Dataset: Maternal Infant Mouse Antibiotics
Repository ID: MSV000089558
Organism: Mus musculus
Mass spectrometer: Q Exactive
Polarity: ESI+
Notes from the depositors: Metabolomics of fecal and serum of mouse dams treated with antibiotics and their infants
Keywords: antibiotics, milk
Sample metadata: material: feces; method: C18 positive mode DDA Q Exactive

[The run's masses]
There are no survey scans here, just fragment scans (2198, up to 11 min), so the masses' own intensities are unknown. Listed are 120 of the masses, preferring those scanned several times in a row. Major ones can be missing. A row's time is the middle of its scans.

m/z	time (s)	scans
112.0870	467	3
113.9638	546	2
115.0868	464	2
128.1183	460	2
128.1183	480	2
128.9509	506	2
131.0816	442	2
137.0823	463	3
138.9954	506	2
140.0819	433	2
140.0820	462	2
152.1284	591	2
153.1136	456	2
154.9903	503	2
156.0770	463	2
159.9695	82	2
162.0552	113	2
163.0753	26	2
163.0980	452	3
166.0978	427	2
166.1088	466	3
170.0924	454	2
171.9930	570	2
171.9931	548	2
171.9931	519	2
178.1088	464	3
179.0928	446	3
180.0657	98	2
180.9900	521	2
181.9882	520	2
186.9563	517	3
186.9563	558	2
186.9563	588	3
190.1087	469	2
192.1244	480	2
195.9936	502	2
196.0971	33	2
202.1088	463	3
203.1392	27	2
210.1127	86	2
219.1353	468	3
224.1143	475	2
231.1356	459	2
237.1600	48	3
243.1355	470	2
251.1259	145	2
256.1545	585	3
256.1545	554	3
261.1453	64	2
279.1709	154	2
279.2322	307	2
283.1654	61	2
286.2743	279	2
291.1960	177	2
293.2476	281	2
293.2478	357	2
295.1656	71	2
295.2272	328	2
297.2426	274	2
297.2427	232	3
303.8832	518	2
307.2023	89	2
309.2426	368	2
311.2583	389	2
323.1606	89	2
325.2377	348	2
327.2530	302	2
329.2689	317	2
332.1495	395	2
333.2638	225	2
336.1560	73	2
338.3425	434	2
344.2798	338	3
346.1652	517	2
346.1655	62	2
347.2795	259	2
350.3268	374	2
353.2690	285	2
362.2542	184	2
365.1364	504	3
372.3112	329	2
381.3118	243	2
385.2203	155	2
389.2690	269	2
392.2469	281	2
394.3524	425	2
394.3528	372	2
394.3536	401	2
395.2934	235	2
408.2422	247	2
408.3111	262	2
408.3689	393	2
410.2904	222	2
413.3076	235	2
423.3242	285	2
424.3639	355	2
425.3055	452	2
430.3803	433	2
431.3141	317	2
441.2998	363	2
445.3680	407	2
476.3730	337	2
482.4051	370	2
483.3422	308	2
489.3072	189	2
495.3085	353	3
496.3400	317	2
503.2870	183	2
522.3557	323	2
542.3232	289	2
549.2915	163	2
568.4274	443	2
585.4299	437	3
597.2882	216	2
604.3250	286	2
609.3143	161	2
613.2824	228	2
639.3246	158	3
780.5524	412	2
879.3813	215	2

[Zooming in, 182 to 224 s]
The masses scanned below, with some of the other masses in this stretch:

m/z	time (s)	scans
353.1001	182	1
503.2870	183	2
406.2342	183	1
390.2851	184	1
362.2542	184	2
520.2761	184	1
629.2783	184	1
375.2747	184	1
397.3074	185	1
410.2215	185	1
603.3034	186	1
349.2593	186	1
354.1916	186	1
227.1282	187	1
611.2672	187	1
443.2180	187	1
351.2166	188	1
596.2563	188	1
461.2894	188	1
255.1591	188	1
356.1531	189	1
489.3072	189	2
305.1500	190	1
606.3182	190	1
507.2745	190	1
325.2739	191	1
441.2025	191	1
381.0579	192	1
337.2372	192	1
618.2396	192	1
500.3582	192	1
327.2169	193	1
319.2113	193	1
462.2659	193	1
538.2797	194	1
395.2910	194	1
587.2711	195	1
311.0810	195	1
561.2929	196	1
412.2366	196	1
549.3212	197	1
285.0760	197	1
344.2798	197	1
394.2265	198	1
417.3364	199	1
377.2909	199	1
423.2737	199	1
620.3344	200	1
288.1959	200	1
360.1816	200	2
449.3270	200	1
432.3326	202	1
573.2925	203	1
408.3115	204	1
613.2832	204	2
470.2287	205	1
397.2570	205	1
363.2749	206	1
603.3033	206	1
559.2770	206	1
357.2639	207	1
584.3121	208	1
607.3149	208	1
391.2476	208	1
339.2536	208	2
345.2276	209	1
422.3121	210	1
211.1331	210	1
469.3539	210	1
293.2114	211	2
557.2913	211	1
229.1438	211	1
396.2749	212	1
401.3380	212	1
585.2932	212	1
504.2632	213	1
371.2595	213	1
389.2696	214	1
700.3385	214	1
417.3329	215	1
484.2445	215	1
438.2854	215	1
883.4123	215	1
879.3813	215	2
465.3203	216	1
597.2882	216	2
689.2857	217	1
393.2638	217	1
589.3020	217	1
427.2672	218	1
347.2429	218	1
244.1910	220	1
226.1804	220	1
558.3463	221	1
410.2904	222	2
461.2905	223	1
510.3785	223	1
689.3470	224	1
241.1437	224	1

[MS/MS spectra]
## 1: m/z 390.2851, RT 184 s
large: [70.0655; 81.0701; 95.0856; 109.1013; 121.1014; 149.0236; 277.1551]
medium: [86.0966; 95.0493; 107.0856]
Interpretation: Ion formula probably C20H40NO6+. Confidence 0.78.
Annotated peaks:
- 81.0701: C6H9+
- 95.0493: C6H7O+
- 95.0856: C7H11+
- 107.0856: C8H11+
- 109.1013: C8H13+
- 149.0236: C8H5O3+

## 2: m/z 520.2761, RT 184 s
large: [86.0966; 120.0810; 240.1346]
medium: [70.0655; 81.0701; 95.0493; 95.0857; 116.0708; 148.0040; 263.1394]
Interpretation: Composition C25H38N5O7+; not identified further. Confidence 0.99. Likely class: Carboxylic acids and derivatives.
Annotated peaks:
- 70.0655: C4H8N+
- 81.0701: C6H9+
- 86.0966: C5H12N+
- 95.0493: C6H7O+
- 95.0857: C7H11+
- 116.0708: C5H10NO2+
- 120.0810: C8H10N+
- 240.1346: C11H18N3O3+
- 263.1394: C14H19N2O3+

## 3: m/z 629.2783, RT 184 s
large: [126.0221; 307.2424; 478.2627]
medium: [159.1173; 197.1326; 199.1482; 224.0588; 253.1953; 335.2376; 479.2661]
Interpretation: Likely formula C26H45NO11S2 ([M+NH4]+, ion C26H49N2O11S2+). Confidence 0.87. Likely class: Steroids and steroid derivatives.
Annotated peaks:
- 126.0221: C2H8NO3S+
- 159.1173: C12H15+
- 197.1326: C15H17+
- 199.1482: C15H19+
- 224.0588: C7H14NO5S+
- 253.1953: C19H25+

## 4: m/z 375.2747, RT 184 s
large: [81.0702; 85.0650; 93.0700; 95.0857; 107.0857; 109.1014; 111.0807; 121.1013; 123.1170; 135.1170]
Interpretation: By mass alone: 135.1170 C10H15+, 123.1170 C9H15+, 111.0807 C7H11O+, 109.1014 C8H13+, 107.0857 C8H11+, 95.0857 C7H11+, 93.0700 C7H9+, 85.0650 C5H9O+, 81.0702 C6H9+. No confident formula. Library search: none.

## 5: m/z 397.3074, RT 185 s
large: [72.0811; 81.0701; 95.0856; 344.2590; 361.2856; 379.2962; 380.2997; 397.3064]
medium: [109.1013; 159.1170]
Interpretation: Likely formula C22H40N2O4 ([M+H]+, ion C22H41N2O4+). Confidence 0.82.
Annotated peaks:
- 72.0811: C4H10N+
- 81.0701: C6H9+
- 95.0856: C7H11+
- 109.1013: C8H13+
- 159.1170: C12H15+
- 344.2590: C22H34NO2+
- 361.2856: C22H37N2O2+
- 379.2962: C22H39N2O3+
- 397.3064: precursor

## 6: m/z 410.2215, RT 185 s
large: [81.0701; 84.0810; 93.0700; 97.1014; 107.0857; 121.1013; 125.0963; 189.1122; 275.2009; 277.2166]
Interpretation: By mass alone: 125.0963 C8H13O+, 107.0857 C8H11+, 97.1014 C7H13+, 93.0700 C7H9+, 84.0810 C5H10N+, 81.0701 C6H9+. No confident formula. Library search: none.

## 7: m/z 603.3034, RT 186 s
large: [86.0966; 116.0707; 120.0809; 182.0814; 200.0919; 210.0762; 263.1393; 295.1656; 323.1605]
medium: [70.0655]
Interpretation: Likely formula C30H42N4O9 ([M+H]+, ion C30H43N4O9+). Confidence 0.90. Likely class: Carboxylic acids and derivatives.
Annotated peaks:
- 70.0655: C4H8N+
- 86.0966: C5H12N+
- 116.0707: C5H10NO2+
- 120.0809: C8H10N+
- 182.0814: C9H12NO3+
- 200.0919: C9H14NO4+
- 210.0762: C10H12NO4+
- 263.1393: C14H19N2O3+
- 295.1656: C15H23N2O4+
- 323.1605: C16H23N2O5+

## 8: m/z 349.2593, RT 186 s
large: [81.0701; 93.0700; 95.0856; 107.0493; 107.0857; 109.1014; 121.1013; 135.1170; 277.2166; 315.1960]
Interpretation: By mass alone: 135.1170 C10H15+, 109.1014 C8H13+, 107.0857 C8H11+, 107.0493 C7H7O+, 95.0856 C7H11+, 93.0700 C7H9+, 81.0701 C6H9+. No confident formula. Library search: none.

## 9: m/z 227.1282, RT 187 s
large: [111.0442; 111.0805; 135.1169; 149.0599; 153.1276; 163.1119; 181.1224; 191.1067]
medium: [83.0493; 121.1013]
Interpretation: Likely formula C12H18O4 ([M+H]+, ion C12H19O4+). Confidence 0.83.
Annotated peaks:
- 83.0493: C5H7O+
- 111.0442: C6H7O2+
- 111.0805: C7H11O+
- 135.1169: C10H15+
- 149.0599: C9H9O2+
- 153.1276: C10H17O+
- 163.1119: C11H15O+
- 181.1224: C11H17O2+
- 191.1067: C12H15O2+

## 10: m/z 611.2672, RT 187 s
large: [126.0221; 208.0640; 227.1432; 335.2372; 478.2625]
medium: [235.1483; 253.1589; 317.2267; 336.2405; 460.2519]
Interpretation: Likely formula C26H43NO10S2 ([M+NH4]+, ion C26H47N2O10S2+). Confidence 0.83. Likely class: Steroids and steroid derivatives.
Annotated peaks:
- 126.0221: C2H8NO3S+
- 208.0640: C7H14NO4S+
- 227.1432: C16H19O+

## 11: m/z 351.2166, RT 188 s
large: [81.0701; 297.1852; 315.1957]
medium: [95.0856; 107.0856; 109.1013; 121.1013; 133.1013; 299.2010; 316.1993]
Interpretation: Likely formula C20H30O5 ([M+H]+, ion C20H31O5+). Confidence 0.90.
Annotated peaks:
- 81.0701: C6H9+
- 95.0856: C7H11+
- 107.0856: C8H11+
- 109.1013: C8H13+
- 133.1013: C10H13+
- 297.1852: C20H25O2+
- 315.1957: C20H27O3+

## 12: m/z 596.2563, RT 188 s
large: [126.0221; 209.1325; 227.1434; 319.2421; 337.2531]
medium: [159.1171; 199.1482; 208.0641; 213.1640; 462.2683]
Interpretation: Likely formula C26H45NO10S2 ([M+H]+, ion C26H46NO10S2+). Confidence 0.97.
Possible structures for C26H45NO10S2 [M+H]+ (probability):
- CC(CCC(=O)NCCS(=O)(=O)O)C1CCC2C3C(OS(=O)(=O)O)CC4CC(O)CCC4(C)C3CC(O)C12C (0.10)
- 3-Sulfocholyltaurine, CC(CCC(=O)NCCS(=O)(=O)O)C1CCC2C3C(O)CC4CC(OS(=O)(=O)O)CCC4(C)C3CC(O)C12C (0.07)
- not listed (0.83)
Annotated peaks:
- 126.0221: C2H8NO3S+
- 159.1171: C12H15+
- 199.1482: C15H19+
- 208.0641: C7H14NO4S+
- 209.1325: C16H17+
- 213.1640: C16H21+
- 227.1434: C16H19O+
- 319.2421: C24H31+
- 337.2531: C24H33O+

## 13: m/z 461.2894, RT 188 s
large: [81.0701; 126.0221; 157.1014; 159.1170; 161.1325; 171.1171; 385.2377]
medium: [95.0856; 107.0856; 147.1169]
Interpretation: By mass alone: 171.1171 C13H15+, 161.1325 C12H17+, 159.1170 C12H15+, 157.1014 C12H13+, 147.1169 C11H15+, 107.0856 C8H11+, 95.0856 C7H11+, 81.0701 C6H9+. No confident formula. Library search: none.

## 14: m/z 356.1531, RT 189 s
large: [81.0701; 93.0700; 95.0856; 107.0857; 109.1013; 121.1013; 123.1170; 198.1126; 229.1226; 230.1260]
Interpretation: By mass alone: 123.1170 C9H15+, 109.1013 C8H13+, 107.0857 C8H11+, 95.0856 C7H11+, 93.0700 C7H9+, 81.0701 C6H9+. No confident formula. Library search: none.

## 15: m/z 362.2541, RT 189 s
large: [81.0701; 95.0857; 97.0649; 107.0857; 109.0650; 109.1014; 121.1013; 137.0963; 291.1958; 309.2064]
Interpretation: Likely formula C18H32O6 ([M+NH4]+, ion C18H36NO6+). Confidence 0.97.
Possible structures for C18H32O6 [M+NH4]+ (probability):
- delta14-10-PhytoF, CCC(O)C=CC1OC(C(O)CCCCCCCC(=O)O)CC1O (0.13)
- delta14-9-PhytoF, CCC(O)C=CC(O)C1CC(O)C(CCCCCCCC(=O)O)O1 (0.09)
- delta10-13-PhytoF, CCC1OC(C(O)C=CC(O)CCCCCCCC(=O)O)CC1O (0.04)
- FA 18:2+4O, CCC(O)C1CC(O)C(C=CC(O)CCCCCCCC(=O)O)O1 (0.04)
- not listed (0.70)
Annotated peaks:
- 81.0701: C6H9+
- 95.0857: C7H11+
- 97.0649: C6H9O+
- 107.0857: C8H11+
- 109.0650: C7H9O+
- 109.1014: C8H13+
- 137.0963: C9H13O+
- 291.1958: C18H27O3+
- 309.2064: C18H29O4+

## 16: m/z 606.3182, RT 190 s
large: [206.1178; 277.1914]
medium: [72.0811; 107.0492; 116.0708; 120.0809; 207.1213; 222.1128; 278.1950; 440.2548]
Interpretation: Ion formula probably C34H44N3O7+. Confidence 0.62.
Possible structures for C34H43N3O7 [M+H]+ (probability):
- O=C(CCc1ccc(O)cc1)NCCCCN(CCCNC(=O)CCc1ccc(O)cc1)C(=O)CCc1ccc(O)c(O)c1 (in silico) (0.06)
- O=C(CCc1ccc(O)c(O)c1)NCCCCN(CCCNC(=O)CCc1ccc(O)cc1)C(=O)CCc1ccc(O)cc1 (in silico) (0.04)
- not listed (0.90)
Annotated peaks:
- 72.0811: C4H10N+
- 107.0492: C7H7O+
- 116.0708: C5H10NO2+
- 120.0809: C8H10N+
- 206.1178: C12H16NO2+
- 222.1128: C12H16NO3+
- 277.1914: C16H25N2O2+
- 440.2548: C25H34N3O4+

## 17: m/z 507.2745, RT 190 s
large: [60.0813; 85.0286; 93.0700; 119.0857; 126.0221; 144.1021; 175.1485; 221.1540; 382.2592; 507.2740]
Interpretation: Ion formula probably C23H43N2O8S+. Confidence 0.52.
Annotated peaks:
- 60.0813: C3H10N+
- 85.0286: C4H5O2+
- 93.0700: C7H9+
- 119.0857: C9H11+
- 126.0221: C2H8NO3S+
- 144.1021: C7H14NO2+
- 175.1485: C13H19+
- 221.1540: C14H21O2+
- 382.2592: C21H36NO5+
- 507.2740: precursor

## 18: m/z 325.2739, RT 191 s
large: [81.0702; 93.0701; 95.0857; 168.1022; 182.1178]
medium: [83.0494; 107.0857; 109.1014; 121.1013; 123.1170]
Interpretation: By mass alone: 123.1170 C9H15+, 109.1014 C8H13+, 107.0857 C8H11+, 95.0857 C7H11+, 93.0701 C7H9+, 83.0494 C5H7O+, 81.0702 C6H9+. No confident formula. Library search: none.

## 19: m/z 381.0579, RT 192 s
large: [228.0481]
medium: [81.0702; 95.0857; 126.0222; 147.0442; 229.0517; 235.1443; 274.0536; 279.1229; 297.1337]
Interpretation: By mass alone: 95.0857 C7H11+, 81.0702 C6H9+. Ranked ion formulas (unconfirmed): C16H17N2O5S2+, score 0.31. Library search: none.

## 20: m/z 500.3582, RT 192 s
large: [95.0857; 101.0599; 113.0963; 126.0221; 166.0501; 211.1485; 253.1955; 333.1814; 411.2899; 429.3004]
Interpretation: Ion formula probably C27H50NO7+. Confidence 0.78.
Annotated peaks:
- 95.0857: C7H11+
- 101.0599: C5H9O2+
- 113.0963: C7H13O+
- 166.0501: C8H8NO3+
- 211.1485: C16H19+
- 253.1955: C19H25+
- 411.2899: C27H39O3+
- 429.3004: C27H41O4+

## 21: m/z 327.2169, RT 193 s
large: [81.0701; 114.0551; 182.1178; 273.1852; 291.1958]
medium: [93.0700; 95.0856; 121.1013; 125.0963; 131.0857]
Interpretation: Likely formula C18H30O5 ([M+H]+, ion C18H31O5+). This scan alone may not settle the call. Confidence 0.75.
Annotated peaks:
- 81.0701: C6H9+
- 93.0700: C7H9+
- 95.0856: C7H11+
- 125.0963: C8H13O+
- 131.0857: C10H11+
- 273.1852: C18H25O2+
- 291.1958: C18H27O3+

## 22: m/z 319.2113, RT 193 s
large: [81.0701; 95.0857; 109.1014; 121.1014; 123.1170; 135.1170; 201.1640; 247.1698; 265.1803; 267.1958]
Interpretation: Losses from the precursor: 3 H2O to 265.1803. By mass alone: 123.1170 C9H15+, 109.1014 C8H13+, 95.0857 C7H11+, 81.0701 C6H9+. No confident formula. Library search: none.

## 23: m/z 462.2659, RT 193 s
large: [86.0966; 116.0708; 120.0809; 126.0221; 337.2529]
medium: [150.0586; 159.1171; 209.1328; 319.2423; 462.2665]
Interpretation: Ion formula probably C26H40NO4S+. This ion alone may not settle the call. Confidence 0.71.
Annotated peaks:
- 86.0966: C5H12N+
- 116.0708: C5H10NO2+
- 120.0809: C8H10N+
- 126.0221: C2H8NO3S+
- 150.0586: C5H12NO2S+
- 159.1171: C12H15+
- 209.1328: C16H17+
- 319.2423: C24H31+
- 337.2529: C24H33O+
- 462.2665: precursor

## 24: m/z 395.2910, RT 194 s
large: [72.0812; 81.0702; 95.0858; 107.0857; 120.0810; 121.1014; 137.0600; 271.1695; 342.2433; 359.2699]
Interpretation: Likely formula C22H38N2O4 ([M+H]+, ion C22H39N2O4+). Confidence 0.71.
Annotated peaks:
- 72.0812: C4H10N+
- 81.0702: C6H9+
- 95.0858: C7H11+
- 107.0857: C8H11+
- 120.0810: C8H10N+
- 137.0600: C8H9O2+
- 342.2433: C22H32NO2+
- 359.2699: C22H35N2O2+

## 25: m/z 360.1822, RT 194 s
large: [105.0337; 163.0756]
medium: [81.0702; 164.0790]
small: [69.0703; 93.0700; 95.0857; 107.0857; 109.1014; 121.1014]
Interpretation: Likely formula C20H22O5 ([M+NH4]+, ion C20H26NO5+). Confidence 0.96. Likely class: Benzene and substituted derivatives.
Annotated peaks:
- 81.0702: C6H9+
- 95.0857: C7H11+
- 105.0337: C7H5O+
- 107.0857: C8H11+
- 163.0756: C10H11O2+

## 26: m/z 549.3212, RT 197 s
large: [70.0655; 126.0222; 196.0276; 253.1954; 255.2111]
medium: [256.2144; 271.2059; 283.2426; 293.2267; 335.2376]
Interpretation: Likely formula C26H45NO8S ([M+NH4]+, ion C26H49N2O8S+). Confidence 0.99.
Annotated peaks:
- 70.0655: C4H8N+
- 126.0222: C2H8NO3S+
- 196.0276: C5H10NO5S+
- 253.1954: C19H25+
- 255.2111: C19H27+
- 271.2059: C19H27O+
- 283.2426: C21H31+

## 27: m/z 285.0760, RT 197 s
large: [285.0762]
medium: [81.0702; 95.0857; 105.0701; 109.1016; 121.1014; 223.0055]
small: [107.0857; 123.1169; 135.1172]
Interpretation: By mass alone: 105.0701 C8H9+, 81.0702 C6H9+. No confident formula. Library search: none.

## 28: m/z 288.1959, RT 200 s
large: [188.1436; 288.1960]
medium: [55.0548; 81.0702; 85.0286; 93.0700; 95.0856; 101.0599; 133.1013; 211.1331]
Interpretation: Ion formula probably C18H26NO2+. Confidence 0.78.
Annotated peaks:
- 55.0548: C4H7+
- 81.0702: C6H9+
- 85.0286: C4H5O2+
- 93.0700: C7H9+
- 95.0856: C7H11+
- 101.0599: C5H9O2+
- 133.1013: C10H13+
- 188.1436: C13H18N+
- 288.1960: precursor

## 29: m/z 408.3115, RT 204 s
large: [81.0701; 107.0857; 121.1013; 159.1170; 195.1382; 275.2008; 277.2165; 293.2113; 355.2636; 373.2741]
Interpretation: Composition C24H42NO4+; not identified further. Confidence 0.96.
Annotated peaks:
- 81.0701: C6H9+
- 107.0857: C8H11+
- 159.1170: C12H15+
- 195.1382: C12H19O2+
- 275.2008: C18H27O2+
- 277.2165: C18H29O2+
- 293.2113: C18H29O3+
- 355.2636: C24H35O2+
- 373.2741: C24H37O3+

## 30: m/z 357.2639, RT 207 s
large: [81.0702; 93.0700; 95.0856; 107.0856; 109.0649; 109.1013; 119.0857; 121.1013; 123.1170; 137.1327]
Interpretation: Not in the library, but it fragments like FA 18:1;O2 offset by +42.0106 = +C2H2O. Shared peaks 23, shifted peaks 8. Formula C20H36O5, [M+H]+. The scaffold is a hypothesis.
Annotated peaks:
- 81.0702: C6H9+
- 93.0700: C7H9+
- 95.0856: C7H11+
- 107.0856: C8H11+
- 109.0649: C7H9O+
- 109.1013: C8H13+
- 119.0857: C9H11+
- 123.1170: C9H15+
- 137.1327: C10H17+

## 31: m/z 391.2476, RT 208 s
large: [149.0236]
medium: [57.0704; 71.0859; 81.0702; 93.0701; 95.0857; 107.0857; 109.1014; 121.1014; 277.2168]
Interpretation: Likely formula C21H36O5 ([M+Na]+, ion C21H36NaO5+). Confidence 0.91.
Annotated peaks:
- 57.0704: C4H9+
- 71.0859: C5H11+
- 81.0702: C6H9+
- 93.0701: C7H9+
- 95.0857: C7H11+
- 107.0857: C8H11+
- 109.1014: C8H13+
- 149.0236: C8H5O3+
- 277.2168: C18H29O2+

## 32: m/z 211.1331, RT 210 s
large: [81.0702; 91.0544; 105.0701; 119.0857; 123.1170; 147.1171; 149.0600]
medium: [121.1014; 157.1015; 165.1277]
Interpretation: Composition C12H19O3+; not identified further. Confidence 1.00.
Annotated peaks:
- 81.0702: C6H9+
- 91.0544: C7H7+
- 105.0701: C8H9+
- 119.0857: C9H11+
- 123.1170: C9H15+
- 147.1171: C11H15+
- 149.0600: C9H9O2+
- 157.1015: C12H13+
- 165.1277: C11H17O+

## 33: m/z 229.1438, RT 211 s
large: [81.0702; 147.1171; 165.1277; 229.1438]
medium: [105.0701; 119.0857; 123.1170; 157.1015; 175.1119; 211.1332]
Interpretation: Level 3: C12H20O4 | [M+H]+ | FA 12:2;O2 or isomer.
Annotated peaks:
- 81.0702: C6H9+
- 105.0701: C8H9+
- 119.0857: C9H11+
- 123.1170: C9H15+
- 147.1171: C11H15+
- 157.1015: C12H13+
- 165.1277: C11H17O+
- 175.1119: C12H15O+
- 229.1438: precursor

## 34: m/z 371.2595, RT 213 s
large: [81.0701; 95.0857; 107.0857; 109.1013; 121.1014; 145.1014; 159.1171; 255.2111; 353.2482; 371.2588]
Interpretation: Level 3: related to the [M+H]+ ion of Bufalin, CC12CCC(O)CC1CCC1C2CCC2(C)C(c3ccc(=O)oc3)CCC12O, with -O (-15.9949 Da). 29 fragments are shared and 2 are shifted. Ion C24H35O3+, neutral C24H34O3. The formula is firmer than the structure.
Annotated peaks:
- 81.0701: C6H9+
- 95.0857: C7H11+
- 107.0857: C8H11+
- 109.1013: C8H13+
- 145.1014: C11H13+
- 159.1171: C12H15+
- 255.2111: C19H27+
- 353.2482: C24H33O2+
- 371.2588: precursor

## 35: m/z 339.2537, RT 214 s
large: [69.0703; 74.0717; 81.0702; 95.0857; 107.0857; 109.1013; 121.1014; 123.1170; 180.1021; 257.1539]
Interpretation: Likely formula C20H34O4 ([M+H]+, ion C20H35O4+). Confidence 0.91.
Annotated peaks:
- 69.0703: C5H9+
- 81.0702: C6H9+
- 95.0857: C7H11+
- 107.0857: C8H11+
- 109.1013: C8H13+
- 123.1170: C9H15+

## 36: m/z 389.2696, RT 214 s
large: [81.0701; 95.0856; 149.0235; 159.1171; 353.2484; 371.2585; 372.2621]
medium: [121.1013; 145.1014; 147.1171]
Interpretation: Level 3: related to the [M+H-2H2O]+ ion of a known compound, CC1CCC2(CO)C(C(=O)O)=CCCC2C1(C)CCC(CO)CCO, with +C4H6O (+70.0419 Da). 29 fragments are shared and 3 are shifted. That gives C24H37O4+. The scaffold is a hypothesis.
Annotated peaks:
- 81.0701: C6H9+
- 95.0856: C7H11+
- 145.1014: C11H13+
- 147.1171: C11H15+
- 159.1171: C12H15+
- 353.2484: C24H33O2+
- 371.2585: C24H35O3+

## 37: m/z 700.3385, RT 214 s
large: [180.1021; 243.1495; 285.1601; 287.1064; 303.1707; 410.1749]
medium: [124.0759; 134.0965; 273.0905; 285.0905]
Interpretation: Likely formula C35H49N5O8S ([M+H]+, ion C35H50N5O8S+). Confidence 0.93.
Possible structures for C35H49N5O8S [M+H]+ (probability):
- CCC1=C(C)C(Cc2[nH]c(Cc3[nH]c(CC4NC(=O)C(C)=C4CC)c(C)c3CCC(=O)O)c(CCC(=O)NCCS(=O)(=O)O)c2C)NC1=O (in silico) (0.06)
- CCC1=C(C)C(Cc2[nH]c(Cc3[nH]c(CC4NC(=O)C(C)=C4CC)c(C)c3CCC(=O)NCCS(=O)(=O)O)c(CCC(=O)O)c2C)NC1=O (in silico) (0.05)
- not listed (0.89)
Annotated peaks:
- 124.0759: C7H10NO+
- 134.0965: C9H12N+
- 180.1021: C10H14NO2+
- 243.1495: C15H19N2O+
- 303.1707: C17H23N2O3+
- 410.1749: C19H28N3O5S+

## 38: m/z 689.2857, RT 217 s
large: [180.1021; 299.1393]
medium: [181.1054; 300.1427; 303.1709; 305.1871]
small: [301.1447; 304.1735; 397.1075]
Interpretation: Ranked ion formulas (unconfirmed): C33H45N4O10S+, score 0.10. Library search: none.

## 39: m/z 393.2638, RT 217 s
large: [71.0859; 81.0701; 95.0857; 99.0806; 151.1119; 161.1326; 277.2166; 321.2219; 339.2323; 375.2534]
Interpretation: Composition C23H37O5+; not identified further. Confidence 0.99.
Annotated peaks:
- 71.0859: C5H11+
- 81.0701: C6H9+
- 95.0857: C7H11+
- 99.0806: C6H11O+
- 151.1119: C10H15O+
- 161.1326: C12H17+
- 277.2166: C18H29O2+
- 321.2219: C23H29O+
- 339.2323: C23H31O2+
- 375.2534: C23H35O4+

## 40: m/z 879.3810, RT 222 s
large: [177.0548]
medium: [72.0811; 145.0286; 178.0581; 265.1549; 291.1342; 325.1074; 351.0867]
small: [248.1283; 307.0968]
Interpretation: Ion formula probably C48H55N4O12+. Confidence 0.89.
Annotated peaks:
- 72.0811: C4H10N+
- 145.0286: C9H5O2+
- 177.0548: C10H9O3+
- 248.1283: C14H18NO3+
- 265.1549: C14H21N2O3+
- 291.1342: C15H19N2O4+
- 307.0968: C19H15O4+
- 325.1074: C19H17O5+
- 351.0867: C20H15O6+

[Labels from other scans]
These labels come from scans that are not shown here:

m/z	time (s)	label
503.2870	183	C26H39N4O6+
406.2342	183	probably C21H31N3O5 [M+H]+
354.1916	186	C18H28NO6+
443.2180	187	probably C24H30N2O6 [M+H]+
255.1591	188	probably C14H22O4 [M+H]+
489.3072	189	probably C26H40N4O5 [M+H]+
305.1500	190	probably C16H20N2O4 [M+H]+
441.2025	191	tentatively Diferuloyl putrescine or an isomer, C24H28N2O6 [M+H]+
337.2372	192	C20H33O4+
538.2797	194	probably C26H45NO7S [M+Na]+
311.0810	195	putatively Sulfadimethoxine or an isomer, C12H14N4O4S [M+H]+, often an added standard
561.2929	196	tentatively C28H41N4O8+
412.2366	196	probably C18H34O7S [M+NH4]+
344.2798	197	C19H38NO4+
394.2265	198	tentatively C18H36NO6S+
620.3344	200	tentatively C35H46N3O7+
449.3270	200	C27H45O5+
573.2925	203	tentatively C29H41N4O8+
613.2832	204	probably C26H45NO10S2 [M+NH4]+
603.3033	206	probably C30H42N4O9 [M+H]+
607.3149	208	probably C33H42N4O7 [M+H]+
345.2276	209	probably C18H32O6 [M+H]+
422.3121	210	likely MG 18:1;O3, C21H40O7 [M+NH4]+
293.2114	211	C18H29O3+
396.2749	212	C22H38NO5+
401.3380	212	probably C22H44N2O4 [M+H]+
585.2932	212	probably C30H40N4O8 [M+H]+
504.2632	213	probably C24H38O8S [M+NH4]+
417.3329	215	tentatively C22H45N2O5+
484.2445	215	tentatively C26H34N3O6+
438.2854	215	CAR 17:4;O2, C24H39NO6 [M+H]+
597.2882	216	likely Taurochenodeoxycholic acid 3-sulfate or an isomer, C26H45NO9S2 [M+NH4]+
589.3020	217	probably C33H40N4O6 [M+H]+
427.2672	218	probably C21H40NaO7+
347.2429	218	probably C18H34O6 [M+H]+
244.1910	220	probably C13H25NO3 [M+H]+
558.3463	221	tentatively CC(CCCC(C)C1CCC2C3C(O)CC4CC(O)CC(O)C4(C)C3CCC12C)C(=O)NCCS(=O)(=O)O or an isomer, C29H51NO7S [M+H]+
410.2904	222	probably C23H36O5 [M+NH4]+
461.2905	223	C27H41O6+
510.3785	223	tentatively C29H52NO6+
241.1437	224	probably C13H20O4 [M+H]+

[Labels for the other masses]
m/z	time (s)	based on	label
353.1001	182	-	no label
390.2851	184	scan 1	tentatively C20H40NO6+
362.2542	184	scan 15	probably C18H32O6 [M+NH4]+
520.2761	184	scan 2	C25H38N5O7+
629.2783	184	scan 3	probably C26H45NO11S2 [M+NH4]+
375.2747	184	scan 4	no label
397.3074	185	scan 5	probably C22H40N2O4 [M+H]+
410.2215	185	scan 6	no label
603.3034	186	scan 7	probably C30H42N4O9 [M+H]+
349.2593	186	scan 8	no label
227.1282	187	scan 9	probably C12H18O4 [M+H]+
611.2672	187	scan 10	probably C26H43NO10S2 [M+NH4]+
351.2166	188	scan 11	probably C20H30O5 [M+H]+
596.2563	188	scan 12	probably C26H45NO10S2 [M+H]+
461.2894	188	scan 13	no label
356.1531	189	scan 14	no label
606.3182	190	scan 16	tentatively C34H44N3O7+
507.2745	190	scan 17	tentatively C23H43N2O8S+
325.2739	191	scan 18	no label
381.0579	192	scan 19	no label
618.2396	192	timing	probably [M+Na]+ of the molecule that gives 596.2563 (C26H45NO10S2)
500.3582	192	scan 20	tentatively C27H50NO7+
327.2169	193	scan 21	probably C18H30O5 [M+H]+
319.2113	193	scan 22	no label
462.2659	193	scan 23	tentatively C26H40NO4S+
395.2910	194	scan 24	probably C22H38N2O4 [M+H]+
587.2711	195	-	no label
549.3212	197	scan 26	probably C26H45NO8S [M+NH4]+
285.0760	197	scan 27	no label
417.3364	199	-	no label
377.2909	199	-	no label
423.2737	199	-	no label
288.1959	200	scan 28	tentatively C18H26NO2+
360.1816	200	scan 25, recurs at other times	probably C20H22O5 [M+NH4]+ (perhaps background, or a peak's tail)
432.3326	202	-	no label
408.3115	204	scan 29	C24H42NO4+
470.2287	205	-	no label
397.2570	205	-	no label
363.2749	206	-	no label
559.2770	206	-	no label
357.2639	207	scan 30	probably C20H36O5 [M+H]+
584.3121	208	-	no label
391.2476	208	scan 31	probably C21H36O5 [M+Na]+
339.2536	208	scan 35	probably C20H34O4 [M+H]+
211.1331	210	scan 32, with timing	probably [M+H-H2O]+ of the molecule that gives 229.1438 (tentatively FA 12:2;O2 or an isomer)
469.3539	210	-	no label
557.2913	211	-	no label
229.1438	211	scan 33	tentatively FA 12:2;O2 or an isomer, C12H20O4 [M+H]+
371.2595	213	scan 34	probably C24H34O3 [M+H]+
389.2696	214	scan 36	C24H37O4+
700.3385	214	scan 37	probably C35H49N5O8S [M+H]+
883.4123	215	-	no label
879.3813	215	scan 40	tentatively C48H55N4O12+
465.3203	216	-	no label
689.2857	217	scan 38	no label
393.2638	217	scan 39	C23H37O5+
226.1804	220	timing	probably [M+H-H2O]+ of the molecule that gives 244.1910 (C13H25NO3)
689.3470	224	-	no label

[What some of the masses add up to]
- At 188 s, 2 masses probably come from one molecule, C26H45NO10S2: 596.2563 [M+H]+ and 618.2396 [M+Na]+.
- At 211 s, 2 masses probably come from one molecule, tentatively FA 12:2;O2 or an isomer (C12H20O4): 229.1438 [M+H]+ and 211.1331 [M+H-H2O]+.
- At 220 s, 2 masses probably come from one molecule, C13H25NO3: 244.1910 [M+H]+ and 226.1804 [M+H-H2O]+.